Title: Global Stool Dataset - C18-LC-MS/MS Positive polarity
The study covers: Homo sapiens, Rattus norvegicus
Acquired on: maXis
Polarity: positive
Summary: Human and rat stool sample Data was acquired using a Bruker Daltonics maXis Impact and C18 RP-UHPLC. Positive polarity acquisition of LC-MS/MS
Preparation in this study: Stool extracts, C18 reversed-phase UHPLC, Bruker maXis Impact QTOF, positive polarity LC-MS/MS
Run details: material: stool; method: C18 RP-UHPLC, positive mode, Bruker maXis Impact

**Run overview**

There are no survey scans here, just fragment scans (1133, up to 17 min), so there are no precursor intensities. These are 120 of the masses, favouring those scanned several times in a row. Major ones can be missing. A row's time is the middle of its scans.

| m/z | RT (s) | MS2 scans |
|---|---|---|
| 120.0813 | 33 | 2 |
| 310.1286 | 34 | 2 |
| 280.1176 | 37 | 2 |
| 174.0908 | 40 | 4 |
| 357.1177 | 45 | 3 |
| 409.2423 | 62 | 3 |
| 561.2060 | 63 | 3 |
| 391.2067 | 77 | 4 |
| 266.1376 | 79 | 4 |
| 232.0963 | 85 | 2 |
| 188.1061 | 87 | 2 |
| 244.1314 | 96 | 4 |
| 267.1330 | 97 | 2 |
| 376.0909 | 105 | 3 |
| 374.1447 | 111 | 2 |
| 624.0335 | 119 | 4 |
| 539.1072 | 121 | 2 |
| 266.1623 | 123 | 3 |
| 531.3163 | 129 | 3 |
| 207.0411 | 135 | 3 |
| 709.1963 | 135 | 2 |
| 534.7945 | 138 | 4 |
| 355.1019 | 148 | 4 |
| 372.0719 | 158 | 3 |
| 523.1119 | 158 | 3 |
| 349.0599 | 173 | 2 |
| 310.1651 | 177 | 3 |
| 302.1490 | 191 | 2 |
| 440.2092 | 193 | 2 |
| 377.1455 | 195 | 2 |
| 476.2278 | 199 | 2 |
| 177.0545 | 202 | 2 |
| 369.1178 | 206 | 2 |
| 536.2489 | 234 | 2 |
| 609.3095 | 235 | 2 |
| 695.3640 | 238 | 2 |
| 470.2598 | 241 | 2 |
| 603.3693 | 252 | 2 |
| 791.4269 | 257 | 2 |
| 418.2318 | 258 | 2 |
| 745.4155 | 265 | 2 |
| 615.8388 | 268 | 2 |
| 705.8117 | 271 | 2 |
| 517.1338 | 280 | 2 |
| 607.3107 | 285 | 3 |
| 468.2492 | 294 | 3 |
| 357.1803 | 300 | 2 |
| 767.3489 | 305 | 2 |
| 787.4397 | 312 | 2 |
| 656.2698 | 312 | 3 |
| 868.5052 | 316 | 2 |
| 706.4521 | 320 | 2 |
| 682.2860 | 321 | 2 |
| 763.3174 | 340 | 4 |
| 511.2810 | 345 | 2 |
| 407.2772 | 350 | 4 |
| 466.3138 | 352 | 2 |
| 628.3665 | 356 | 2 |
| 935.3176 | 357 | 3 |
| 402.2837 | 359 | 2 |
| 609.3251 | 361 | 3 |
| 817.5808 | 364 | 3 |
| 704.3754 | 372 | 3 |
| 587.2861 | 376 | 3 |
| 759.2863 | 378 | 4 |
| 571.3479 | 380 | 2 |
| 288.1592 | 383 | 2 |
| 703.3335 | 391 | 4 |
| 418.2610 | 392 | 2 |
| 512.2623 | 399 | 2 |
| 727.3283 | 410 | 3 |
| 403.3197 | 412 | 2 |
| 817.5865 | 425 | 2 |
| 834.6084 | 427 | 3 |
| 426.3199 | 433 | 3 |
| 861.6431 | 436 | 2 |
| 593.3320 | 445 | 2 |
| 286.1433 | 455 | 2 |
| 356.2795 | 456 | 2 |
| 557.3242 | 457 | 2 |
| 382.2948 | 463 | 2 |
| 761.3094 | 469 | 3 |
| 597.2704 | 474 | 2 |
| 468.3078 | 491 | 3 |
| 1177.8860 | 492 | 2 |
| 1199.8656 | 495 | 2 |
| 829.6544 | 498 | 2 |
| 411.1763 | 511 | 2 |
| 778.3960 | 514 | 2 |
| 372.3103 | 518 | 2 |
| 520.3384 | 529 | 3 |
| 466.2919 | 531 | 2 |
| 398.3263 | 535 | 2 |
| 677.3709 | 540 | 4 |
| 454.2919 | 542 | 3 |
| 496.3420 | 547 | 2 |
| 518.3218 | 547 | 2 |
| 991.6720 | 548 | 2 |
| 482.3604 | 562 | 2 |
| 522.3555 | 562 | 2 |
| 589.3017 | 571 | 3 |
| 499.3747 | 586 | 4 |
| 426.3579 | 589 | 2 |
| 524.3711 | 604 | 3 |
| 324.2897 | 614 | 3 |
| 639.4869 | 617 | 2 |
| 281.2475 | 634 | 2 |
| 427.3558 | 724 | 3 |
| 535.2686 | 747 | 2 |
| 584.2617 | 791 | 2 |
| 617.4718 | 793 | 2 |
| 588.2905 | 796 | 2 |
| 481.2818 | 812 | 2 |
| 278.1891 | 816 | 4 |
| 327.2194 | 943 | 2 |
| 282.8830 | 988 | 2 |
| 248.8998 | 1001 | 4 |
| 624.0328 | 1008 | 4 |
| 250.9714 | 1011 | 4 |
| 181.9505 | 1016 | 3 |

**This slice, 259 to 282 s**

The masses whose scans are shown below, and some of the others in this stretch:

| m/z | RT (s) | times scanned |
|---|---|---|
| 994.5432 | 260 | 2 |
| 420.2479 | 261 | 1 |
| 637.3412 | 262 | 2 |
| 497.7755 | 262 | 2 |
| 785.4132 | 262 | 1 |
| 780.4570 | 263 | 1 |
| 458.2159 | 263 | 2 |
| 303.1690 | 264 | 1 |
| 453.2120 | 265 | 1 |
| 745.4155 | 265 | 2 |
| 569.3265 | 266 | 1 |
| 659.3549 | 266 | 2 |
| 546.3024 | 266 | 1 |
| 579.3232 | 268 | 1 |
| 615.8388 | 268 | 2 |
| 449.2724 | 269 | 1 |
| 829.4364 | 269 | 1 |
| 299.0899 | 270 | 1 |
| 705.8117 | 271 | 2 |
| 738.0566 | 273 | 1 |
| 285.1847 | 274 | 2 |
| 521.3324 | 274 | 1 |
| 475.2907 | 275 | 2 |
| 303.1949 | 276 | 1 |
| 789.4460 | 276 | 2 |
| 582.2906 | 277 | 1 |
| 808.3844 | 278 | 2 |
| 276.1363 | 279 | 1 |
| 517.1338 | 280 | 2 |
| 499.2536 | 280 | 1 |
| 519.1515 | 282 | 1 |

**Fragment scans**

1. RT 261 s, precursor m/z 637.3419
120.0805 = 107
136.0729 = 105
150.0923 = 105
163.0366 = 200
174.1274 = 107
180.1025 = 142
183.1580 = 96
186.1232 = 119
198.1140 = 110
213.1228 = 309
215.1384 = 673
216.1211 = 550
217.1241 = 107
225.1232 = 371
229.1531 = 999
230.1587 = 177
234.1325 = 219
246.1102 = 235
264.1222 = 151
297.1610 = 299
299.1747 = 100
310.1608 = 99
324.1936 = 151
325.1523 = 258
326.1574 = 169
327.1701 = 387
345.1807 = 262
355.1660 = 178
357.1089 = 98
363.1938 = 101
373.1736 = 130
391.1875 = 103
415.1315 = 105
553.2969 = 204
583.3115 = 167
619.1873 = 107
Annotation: Precursor loses 3 H2O to 583.3115. Low-mass fragments fit 174.1274 C12H16N+, 120.0805 C8H10N+.

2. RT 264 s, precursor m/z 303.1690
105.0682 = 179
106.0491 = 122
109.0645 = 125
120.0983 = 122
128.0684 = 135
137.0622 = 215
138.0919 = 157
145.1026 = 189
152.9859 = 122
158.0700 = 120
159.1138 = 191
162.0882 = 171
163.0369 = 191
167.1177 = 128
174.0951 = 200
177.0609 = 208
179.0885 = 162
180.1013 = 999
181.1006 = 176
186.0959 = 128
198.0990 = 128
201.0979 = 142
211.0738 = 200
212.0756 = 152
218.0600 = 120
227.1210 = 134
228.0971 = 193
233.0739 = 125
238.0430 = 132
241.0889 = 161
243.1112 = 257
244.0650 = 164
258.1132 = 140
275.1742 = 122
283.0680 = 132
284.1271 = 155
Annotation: Best ion formula, uncertain: C17H23N2O3+. This scan alone may not settle the call. Much of the strong signal is not assigned to this ion.

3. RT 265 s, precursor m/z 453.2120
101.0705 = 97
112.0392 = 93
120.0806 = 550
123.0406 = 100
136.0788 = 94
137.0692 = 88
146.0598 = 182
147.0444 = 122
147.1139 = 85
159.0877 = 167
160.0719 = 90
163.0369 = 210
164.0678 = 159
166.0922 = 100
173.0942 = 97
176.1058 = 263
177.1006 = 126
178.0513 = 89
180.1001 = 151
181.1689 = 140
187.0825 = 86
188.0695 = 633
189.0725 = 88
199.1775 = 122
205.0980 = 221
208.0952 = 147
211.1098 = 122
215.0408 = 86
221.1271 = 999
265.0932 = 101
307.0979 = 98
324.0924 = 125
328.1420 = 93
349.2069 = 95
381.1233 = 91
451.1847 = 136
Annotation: Ion C24H29N4O5+, likely [M+H]+ of C24H28N4O5; structure open. Confidence 0.78.
Chance of each structure for C24H28N4O5 [M+H]+: 0.17 CC(O)C(N)C(=O)NC(Cc1ccccc1)C(=O)NC(Cc1c[nH]c2ccccc12)C(=O)O; 0.09 CC(O)C(NC(=O)C(N)Cc1ccccc1)C(=O)NC(Cc1c[nH]c2ccccc12)C(=O)O; 0.05 NC(CCO)C(=O)NC(Cc1ccccc1)C(=O)NC(Cc1c[nH]c2ccccc12)C(=O)O (in silico); 0.04 NC(Cc1ccccc1)C(=O)NC(CCO)C(=O)NC(Cc1c[nH]c2ccccc12)C(=O)O (in silico); 0.65 not listed
Assigned peaks: 101.0705: C4H9N2O+; 112.0392: C5H6NO2+; 120.0806: C8H10N+; 123.0406: C2H7N2O4+; 146.0598: C9H8NO+; 147.0444: C9H7O2+; 159.0877: C5H11N4O2+; 160.0719: C5H10N3O3+; 163.0369: C7H5N3O2+•; 176.1058: C11H14NO+; 177.1006: C10H13N2O+; 180.1001: C8H12N4O+•; 181.1689: C11H21N2+; 187.0825: C6H11N4O3+; 188.0695: C11H10NO2+; 215.0408: C6H7N4O5+; 221.1271: C12H17N2O2+; 265.0932: C11H13N4O4+; 328.1420: C21H18N3O+

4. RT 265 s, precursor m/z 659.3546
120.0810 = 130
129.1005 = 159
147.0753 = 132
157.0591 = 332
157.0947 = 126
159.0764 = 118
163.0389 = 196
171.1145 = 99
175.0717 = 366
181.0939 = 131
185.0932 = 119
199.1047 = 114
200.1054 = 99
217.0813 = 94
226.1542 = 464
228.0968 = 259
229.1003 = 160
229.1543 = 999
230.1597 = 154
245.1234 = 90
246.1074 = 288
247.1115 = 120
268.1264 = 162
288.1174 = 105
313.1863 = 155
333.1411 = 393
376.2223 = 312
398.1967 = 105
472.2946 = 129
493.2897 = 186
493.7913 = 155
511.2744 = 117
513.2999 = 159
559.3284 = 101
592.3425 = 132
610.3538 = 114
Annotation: Low-mass fragments fit 147.0753 C5H11N2O3+, 120.0810 C8H10N+.

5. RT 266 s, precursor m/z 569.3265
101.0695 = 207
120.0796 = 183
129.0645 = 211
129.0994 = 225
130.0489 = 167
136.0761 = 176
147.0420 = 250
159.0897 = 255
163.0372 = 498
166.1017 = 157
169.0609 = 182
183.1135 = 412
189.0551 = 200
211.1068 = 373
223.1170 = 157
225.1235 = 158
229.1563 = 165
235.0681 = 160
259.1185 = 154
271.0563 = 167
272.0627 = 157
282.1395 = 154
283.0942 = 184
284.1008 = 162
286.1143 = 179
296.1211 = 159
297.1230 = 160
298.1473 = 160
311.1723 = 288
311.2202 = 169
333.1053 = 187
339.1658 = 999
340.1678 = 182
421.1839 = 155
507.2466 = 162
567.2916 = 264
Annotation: Ion C26H45N6O8+, likely [M+H]+ of C26H44N6O8; structure open. This scan alone may not settle the call. Confidence 0.89.
Chance of each structure for C26H44N6O8 [M+H]+: 0.07 CCC(C)C(NC(=O)C(CCC(N)=O)NC(=O)C(NC(=O)C1CCC(=O)N1)C(C)C)C(=O)NC(C(=O)O)C(C)C (in silico); 0.03 CC(C)CC(NC(=O)C(CCC(N)=O)NC(=O)C(NC(=O)C1CCC(=O)N1)C(C)C)C(=O)NC(C(=O)O)C(C)C (in silico); 0.90 not listed
Assigned peaks: 120.0796: C8H10N+; 130.0489: C5H8NO3+; 136.0761: C8H10NO+; 147.0420: C7H5N3O+•; 163.0372: C7H5N3O2+•; 169.0609: C7H9N2O3+; 189.0551: C11H9O3+; 211.1068: C10H15N2O3+; 225.1235: C11H17N2O3+; 229.1563: C14H19N3+•; 272.0627: C8H10N5O6+; 282.1395: C8H20N5O6+; 286.1143: C10H16N5O5+; 297.1230: C17H17N2O3+; 339.1658: C15H23N4O5+; 421.1839: C22H29O8+

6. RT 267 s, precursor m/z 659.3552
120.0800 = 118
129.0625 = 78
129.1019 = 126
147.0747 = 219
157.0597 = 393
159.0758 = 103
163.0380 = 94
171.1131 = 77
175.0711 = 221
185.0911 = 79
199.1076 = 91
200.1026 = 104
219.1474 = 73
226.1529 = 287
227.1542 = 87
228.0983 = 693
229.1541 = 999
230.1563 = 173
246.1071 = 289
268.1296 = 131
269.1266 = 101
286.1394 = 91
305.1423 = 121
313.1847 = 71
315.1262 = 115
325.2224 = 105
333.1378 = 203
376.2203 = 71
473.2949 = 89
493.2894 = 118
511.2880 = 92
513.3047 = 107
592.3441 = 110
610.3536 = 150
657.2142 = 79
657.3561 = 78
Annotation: Low-mass fragments fit 159.0758 C6H11N2O3+, 157.0597 C6H9N2O3+, 120.0800 C8H10N+.

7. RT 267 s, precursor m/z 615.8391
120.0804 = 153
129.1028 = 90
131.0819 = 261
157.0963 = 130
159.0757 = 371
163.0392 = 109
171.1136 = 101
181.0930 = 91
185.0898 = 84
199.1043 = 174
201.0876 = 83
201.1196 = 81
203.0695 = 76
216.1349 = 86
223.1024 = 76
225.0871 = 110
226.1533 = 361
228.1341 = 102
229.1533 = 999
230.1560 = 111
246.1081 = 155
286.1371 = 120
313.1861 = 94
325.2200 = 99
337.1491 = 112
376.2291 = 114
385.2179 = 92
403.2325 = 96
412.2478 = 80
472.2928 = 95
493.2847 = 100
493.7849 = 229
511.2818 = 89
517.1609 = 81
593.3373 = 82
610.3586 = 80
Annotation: Low-mass fragments fit 159.0757 C6H11N2O3+, 129.1028 C6H13N2O+, 120.0804 C8H10N+.

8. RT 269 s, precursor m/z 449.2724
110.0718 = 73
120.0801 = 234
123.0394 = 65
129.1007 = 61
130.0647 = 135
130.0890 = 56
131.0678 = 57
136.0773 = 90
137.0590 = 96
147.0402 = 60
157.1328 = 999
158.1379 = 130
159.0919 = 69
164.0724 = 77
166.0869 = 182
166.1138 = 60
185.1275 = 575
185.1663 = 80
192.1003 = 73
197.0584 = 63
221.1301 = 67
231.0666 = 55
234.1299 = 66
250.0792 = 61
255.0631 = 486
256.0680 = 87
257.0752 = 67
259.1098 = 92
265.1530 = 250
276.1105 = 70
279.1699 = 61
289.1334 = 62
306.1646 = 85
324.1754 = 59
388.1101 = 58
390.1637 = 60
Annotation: Low-mass fragments fit 130.0647 C9H8N+, 120.0801 C8H10N+.

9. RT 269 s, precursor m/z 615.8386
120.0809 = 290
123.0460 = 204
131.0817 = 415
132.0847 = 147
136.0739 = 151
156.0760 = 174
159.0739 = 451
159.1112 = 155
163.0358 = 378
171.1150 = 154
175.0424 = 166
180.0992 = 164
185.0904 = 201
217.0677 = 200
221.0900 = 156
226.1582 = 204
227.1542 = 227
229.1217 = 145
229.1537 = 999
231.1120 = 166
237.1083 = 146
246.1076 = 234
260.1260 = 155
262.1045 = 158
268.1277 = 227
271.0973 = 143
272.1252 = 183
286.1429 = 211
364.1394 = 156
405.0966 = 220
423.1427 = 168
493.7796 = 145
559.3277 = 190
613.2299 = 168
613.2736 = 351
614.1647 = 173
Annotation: Low-mass fragments fit 156.0760 C6H10N3O2+, 120.0809 C8H10N+.

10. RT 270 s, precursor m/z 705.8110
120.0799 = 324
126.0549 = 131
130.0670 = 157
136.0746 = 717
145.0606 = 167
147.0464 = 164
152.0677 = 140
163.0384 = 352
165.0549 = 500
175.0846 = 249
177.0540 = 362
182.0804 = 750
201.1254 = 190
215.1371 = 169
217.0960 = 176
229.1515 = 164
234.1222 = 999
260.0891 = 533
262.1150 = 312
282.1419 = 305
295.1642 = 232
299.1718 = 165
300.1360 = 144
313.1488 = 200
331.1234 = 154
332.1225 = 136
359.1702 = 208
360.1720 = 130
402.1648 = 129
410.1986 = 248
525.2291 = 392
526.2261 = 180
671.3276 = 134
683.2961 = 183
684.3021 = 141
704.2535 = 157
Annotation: Low-mass fragments fit 126.0549 C6H8NO2+, 120.0799 C8H10N+.

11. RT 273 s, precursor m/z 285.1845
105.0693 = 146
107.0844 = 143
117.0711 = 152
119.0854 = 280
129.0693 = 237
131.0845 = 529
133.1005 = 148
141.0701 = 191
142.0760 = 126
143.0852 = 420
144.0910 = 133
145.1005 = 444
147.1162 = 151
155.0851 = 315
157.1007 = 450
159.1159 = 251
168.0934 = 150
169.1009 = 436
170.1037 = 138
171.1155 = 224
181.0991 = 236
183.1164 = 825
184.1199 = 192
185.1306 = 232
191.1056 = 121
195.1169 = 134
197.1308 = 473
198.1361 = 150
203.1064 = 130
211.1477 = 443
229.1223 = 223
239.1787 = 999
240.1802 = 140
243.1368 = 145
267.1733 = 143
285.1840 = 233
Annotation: Ion formula C19H25O2+; adduct and structure open. Confidence 0.99.
Assigned peaks: 105.0693: C8H9+; 107.0844: C8H11+; 119.0854: C9H11+; 129.0693: C10H9+; 131.0845: C10H11+; 133.1005: C10H13+; 141.0701: C11H9+; 143.0852: C11H11+; 145.1005: C11H13+; 147.1162: C11H15+; 155.0851: C12H11+; 157.1007: C12H13+; 159.1159: C12H15+; 168.0934: C13H12+•; 169.1009: C13H13+; 171.1155: C13H15+; 183.1164: C14H15+; 191.1056: C12H15O2+ loss of C7H10; 195.1169: C15H15+ loss of C4H10O2; 197.1308: C15H17+ loss of C4H8O2; 203.1064: C13H15O2+ loss of C6H10; 211.1477: C16H19+ loss of C3H6O2; 229.1223: C15H17O2+ loss of C4H8; 239.1787: C18H23+ loss of CH2O2; 243.1368: C16H19O2+ loss of C3H6; 267.1733: C19H23O+ loss of H2O; 285.1840: C19H25O2+ precursor

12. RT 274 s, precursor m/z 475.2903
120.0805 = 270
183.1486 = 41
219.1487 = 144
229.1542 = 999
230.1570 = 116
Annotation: Ion formula C25H39N4O5+; adduct and structure open. Confidence 1.00.
Assigned peaks: 120.0805: C8H10N+; 183.1486: C10H19N2O+; 219.1487: C13H19N2O+; 229.1542: C11H21N2O3+

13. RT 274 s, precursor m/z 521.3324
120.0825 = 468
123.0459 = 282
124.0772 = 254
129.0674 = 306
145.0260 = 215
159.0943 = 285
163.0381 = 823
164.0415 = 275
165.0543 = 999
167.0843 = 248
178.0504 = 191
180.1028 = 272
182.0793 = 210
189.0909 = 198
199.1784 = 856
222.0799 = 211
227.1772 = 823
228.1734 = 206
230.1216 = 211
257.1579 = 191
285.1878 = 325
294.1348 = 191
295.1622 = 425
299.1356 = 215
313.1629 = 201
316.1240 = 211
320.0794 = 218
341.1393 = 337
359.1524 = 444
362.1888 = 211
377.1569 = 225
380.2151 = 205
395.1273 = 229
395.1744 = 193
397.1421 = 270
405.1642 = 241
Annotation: Best ion formula, uncertain: C27H45N4O6+. This scan alone may not settle the call.

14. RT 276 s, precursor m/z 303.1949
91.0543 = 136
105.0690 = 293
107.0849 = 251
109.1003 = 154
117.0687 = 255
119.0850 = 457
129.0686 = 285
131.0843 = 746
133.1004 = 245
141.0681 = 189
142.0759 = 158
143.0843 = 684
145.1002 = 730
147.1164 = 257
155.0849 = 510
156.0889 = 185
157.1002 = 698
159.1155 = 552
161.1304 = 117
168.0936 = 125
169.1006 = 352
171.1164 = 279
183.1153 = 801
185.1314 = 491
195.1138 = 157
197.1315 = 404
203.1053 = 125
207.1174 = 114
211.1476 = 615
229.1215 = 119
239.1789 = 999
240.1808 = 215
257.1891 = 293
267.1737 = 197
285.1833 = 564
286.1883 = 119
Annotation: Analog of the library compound (CC=C(C)C1C(C)=CC2C(O)CCC(C)C2C1=CC=CCC(=O)O); mass difference -28.0313, -C2H4. Ion C19H27O3+, neutral C19H26O3. The scaffold is a hypothesis.
Assigned peaks: 91.0543: C7H7+; 105.0690: C8H9+; 107.0849: C8H11+; 117.0687: C9H9+; 119.0850: C9H11+; 129.0686: C10H9+; 131.0843: C10H11+; 133.1004: C10H13+; 143.0843: C11H11+; 145.1002: C11H13+; 147.1164: C11H15+; 155.0849: C12H11+; 157.1002: C12H13+; 159.1155: C12H15+; 169.1006: C13H13+; 171.1164: C13H15+; 183.1153: C14H15+; 185.1314: C14H17+; 197.1315: C15H17+; 203.1053: C13H15O2+; 211.1476: C16H19+ loss of C3H8O3; 229.1215: C15H17O2+ loss of C4H10O; 239.1789: C18H23+ loss of CH2O2 + H2O; 257.1891: C18H25O+ loss of CH2O2; 267.1737: C19H23O+ loss of 2 H2O; 285.1833: C19H25O2+ loss of H2O

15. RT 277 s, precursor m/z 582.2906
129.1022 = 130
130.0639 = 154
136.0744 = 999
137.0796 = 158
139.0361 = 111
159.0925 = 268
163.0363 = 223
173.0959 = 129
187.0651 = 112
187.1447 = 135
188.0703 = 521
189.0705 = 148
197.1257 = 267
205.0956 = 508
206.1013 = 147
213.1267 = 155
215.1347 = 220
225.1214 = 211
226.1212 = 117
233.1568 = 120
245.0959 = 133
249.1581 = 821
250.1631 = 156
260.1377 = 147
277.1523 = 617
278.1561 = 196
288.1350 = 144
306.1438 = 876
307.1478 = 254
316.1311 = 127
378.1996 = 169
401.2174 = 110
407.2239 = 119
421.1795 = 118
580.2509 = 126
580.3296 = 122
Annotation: Ion C30H40N5O7+, likely [M+H]+ of C30H39N5O7; structure open. Confidence 0.95. Likely class: Polypeptides.
Chance of each structure for C30H39N5O7 [M+H]+: 0.09 CCC(C)C(NC(=O)C(N)Cc1ccc(O)cc1)C(=O)NC(C(=O)NC(Cc1c[nH]c2ccccc12)C(=O)O)C(C)O (in silico); 0.06 CC(C)CC(NC(=O)C(N)Cc1ccc(O)cc1)C(=O)NC(C(=O)NC(Cc1c[nH]c2ccccc12)C(=O)O)C(C)O (in silico); 0.85 not listed
Assigned peaks: 129.1022: C6H13N2O+; 130.0639: C9H8N+; 136.0744: C8H10NO+; 163.0363: C7H5N3O2+•; 173.0959: C12H13O+; 188.0703: C11H10NO2+; 189.0705: C15H9+; 197.1257: C8H15N5O+•; 205.0956: C11H13N2O2+; 213.1267: C15H17O+; 226.1212: C15H16NO+; 245.0959: C18H13O+; 249.1581: C14H21N2O2+; 260.1377: C14H18N3O2+; 306.1438: C15H20N3O4+; 316.1311: C21H18NO2+; 401.2174: C21H29N4O4+

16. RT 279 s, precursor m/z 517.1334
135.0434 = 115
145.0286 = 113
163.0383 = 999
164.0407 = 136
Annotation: Isochlorogenic acid A, O=C(C=Cc1ccc(O)c(O)c1)OC1CC(O)(C(=O)O)CC(OC(=O)C=Cc2ccc(O)c(O)c2)C1O or a close isomer (C25H24O12, [M+H]+). Confidence 0.90. Likely class: Organooxygen compounds.
Chance of each structure for C25H24O12 [M+H]+: 0.40 Isochlorogenic acid A, O=C(C=Cc1ccc(O)c(O)c1)OC1CC(O)(C(=O)O)CC(OC(=O)C=Cc2ccc(O)c(O)c2)C1O; 0.17 3,4-di-O-caffeoylquinic acid, O=C(C=Cc1ccc(O)c(O)c1)OC1CC(O)(C(=O)O)CC(O)C1OC(=O)C=Cc1ccc(O)c(O)c1; 0.13 Cynarin, O=C(C=Cc1ccc(O)c(O)c1)OC1CC(OC(=O)C=Cc2ccc(O)c(O)c2)(C(=O)O)CC(O)C1O; 0.06 1,4-Dicaffeoylquinic acid, O=C(C=Cc1ccc(O)c(O)c1)OC1C(O)CC(OC(=O)C=Cc2ccc(O)c(O)c2)(C(=O)O)CC1O; 0.24 not listed
Assigned peaks: 135.0434: C8H7O2+; 145.0286: C9H5O2+; 163.0383: C9H7O3+

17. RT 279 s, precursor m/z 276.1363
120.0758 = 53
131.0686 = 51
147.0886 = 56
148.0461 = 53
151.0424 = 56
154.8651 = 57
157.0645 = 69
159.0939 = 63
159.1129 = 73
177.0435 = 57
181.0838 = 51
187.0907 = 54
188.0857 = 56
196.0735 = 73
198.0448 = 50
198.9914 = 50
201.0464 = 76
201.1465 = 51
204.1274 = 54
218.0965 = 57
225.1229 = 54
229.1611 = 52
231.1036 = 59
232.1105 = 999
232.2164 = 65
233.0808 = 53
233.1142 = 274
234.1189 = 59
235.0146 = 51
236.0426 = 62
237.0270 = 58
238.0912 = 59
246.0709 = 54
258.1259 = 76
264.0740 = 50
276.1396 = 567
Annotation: Candidate ion formulas, none certain: C19H18NO+ 0.65. Top candidate: [M+H]+ of C19H17NO. Assuming C19H18NO+: fragments: 258.1259 C19H16N+, 232.1105 C17H14N+, 218.0965 C16H12N+, 157.0645 C11H9O+.

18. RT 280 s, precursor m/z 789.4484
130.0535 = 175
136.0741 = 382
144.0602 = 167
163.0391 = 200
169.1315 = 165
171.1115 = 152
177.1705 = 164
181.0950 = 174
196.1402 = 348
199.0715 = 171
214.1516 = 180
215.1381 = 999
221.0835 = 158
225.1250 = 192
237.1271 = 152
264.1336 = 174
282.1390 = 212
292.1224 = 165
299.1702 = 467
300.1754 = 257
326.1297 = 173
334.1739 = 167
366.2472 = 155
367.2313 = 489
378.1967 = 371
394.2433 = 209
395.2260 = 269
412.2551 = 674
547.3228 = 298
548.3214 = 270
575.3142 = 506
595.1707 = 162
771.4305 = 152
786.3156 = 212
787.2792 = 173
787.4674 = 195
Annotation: Ion C38H61N8O10+, likely [M+H]+ of C38H60N8O10; structure open. This scan alone may not settle the call. Confidence 0.74.
Assigned peaks: 136.0741: C6H8N4+•; 163.0391: C9H7O3+; 171.1115: C8H15N2O2+; 177.1705: C7H21N4O+; 196.1402: C5H18N5O3+; 215.1381: C10H19N2O3+; 221.0835: C15H11NO+•; 225.1250: C14H15N3+•; 237.1271: C17H17O+; 264.1336: C13H18N3O3+; 282.1390: C8H20N5O6+

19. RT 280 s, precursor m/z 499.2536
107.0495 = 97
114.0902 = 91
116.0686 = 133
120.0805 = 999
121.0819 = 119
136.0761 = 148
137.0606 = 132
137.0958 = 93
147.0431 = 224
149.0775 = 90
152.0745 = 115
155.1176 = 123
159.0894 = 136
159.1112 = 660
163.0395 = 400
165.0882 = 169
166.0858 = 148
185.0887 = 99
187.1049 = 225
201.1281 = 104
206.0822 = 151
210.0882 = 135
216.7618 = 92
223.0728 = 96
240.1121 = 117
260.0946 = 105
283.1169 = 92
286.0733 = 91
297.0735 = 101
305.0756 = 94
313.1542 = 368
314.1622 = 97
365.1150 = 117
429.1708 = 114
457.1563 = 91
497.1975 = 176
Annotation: Best ion formula, uncertain: C26H35N4O6+. Confidence 0.53.
Assigned peaks: 107.0495: C7H7O+; 114.0902: C6H12NO+; 120.0805: C8H10N+; 136.0761: C8H10NO+; 137.0958: C9H13O+; 147.0431: C9H7O2+; 155.1176: C8H15N2O+; 163.0395: C9H7O3+; 165.0882: C8H11N3O+•; 166.0858: C9H12NO2+; 201.1281: C14H17O+; 206.0822: C14H10N2+•; 240.1121: C14H14N3O+; 260.0946: C17H12N2O+•; 305.0756: C14H13N2O6+; 313.1542: C18H21N2O3+

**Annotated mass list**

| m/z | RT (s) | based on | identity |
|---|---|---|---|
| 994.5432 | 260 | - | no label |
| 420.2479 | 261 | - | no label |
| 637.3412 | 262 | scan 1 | no label |
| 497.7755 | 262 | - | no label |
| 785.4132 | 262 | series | probably a PEG-type polymer or detergent, one of a series with steps of C2H4O |
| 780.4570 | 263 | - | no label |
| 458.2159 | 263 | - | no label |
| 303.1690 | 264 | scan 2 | tentatively C17H23N2O3+ (the spectrum may be mixed) |
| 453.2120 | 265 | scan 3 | probably C24H28N4O5 [M+H]+ |
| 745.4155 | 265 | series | probably a PEG-type polymer or detergent, one of a series with steps of C2H4O |
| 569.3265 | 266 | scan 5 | probably C26H44N6O8 [M+H]+ |
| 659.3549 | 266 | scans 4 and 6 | no label |
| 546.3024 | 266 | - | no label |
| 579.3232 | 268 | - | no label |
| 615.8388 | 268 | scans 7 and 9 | no label |
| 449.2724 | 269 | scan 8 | no label |
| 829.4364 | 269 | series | probably a PEG-type polymer or detergent, one of a series with steps of C2H4O |
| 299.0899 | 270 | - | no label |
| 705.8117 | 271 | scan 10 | no label |
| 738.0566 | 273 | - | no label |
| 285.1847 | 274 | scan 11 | C19H25O2+ |
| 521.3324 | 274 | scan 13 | tentatively C27H45N4O6+ |
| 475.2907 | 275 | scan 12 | C25H39N4O5+ |
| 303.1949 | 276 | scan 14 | C19H27O3+ |
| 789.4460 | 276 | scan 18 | probably C38H60N8O10 [M+H]+ |
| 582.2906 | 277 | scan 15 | probably C30H39N5O7 [M+H]+ |
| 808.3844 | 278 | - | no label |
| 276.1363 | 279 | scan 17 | no label |
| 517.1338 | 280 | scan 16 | Isochlorogenic acid A or an isomer, C25H24O12 [M+H]+ |
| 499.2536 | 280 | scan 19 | tentatively C26H35N4O6+ |
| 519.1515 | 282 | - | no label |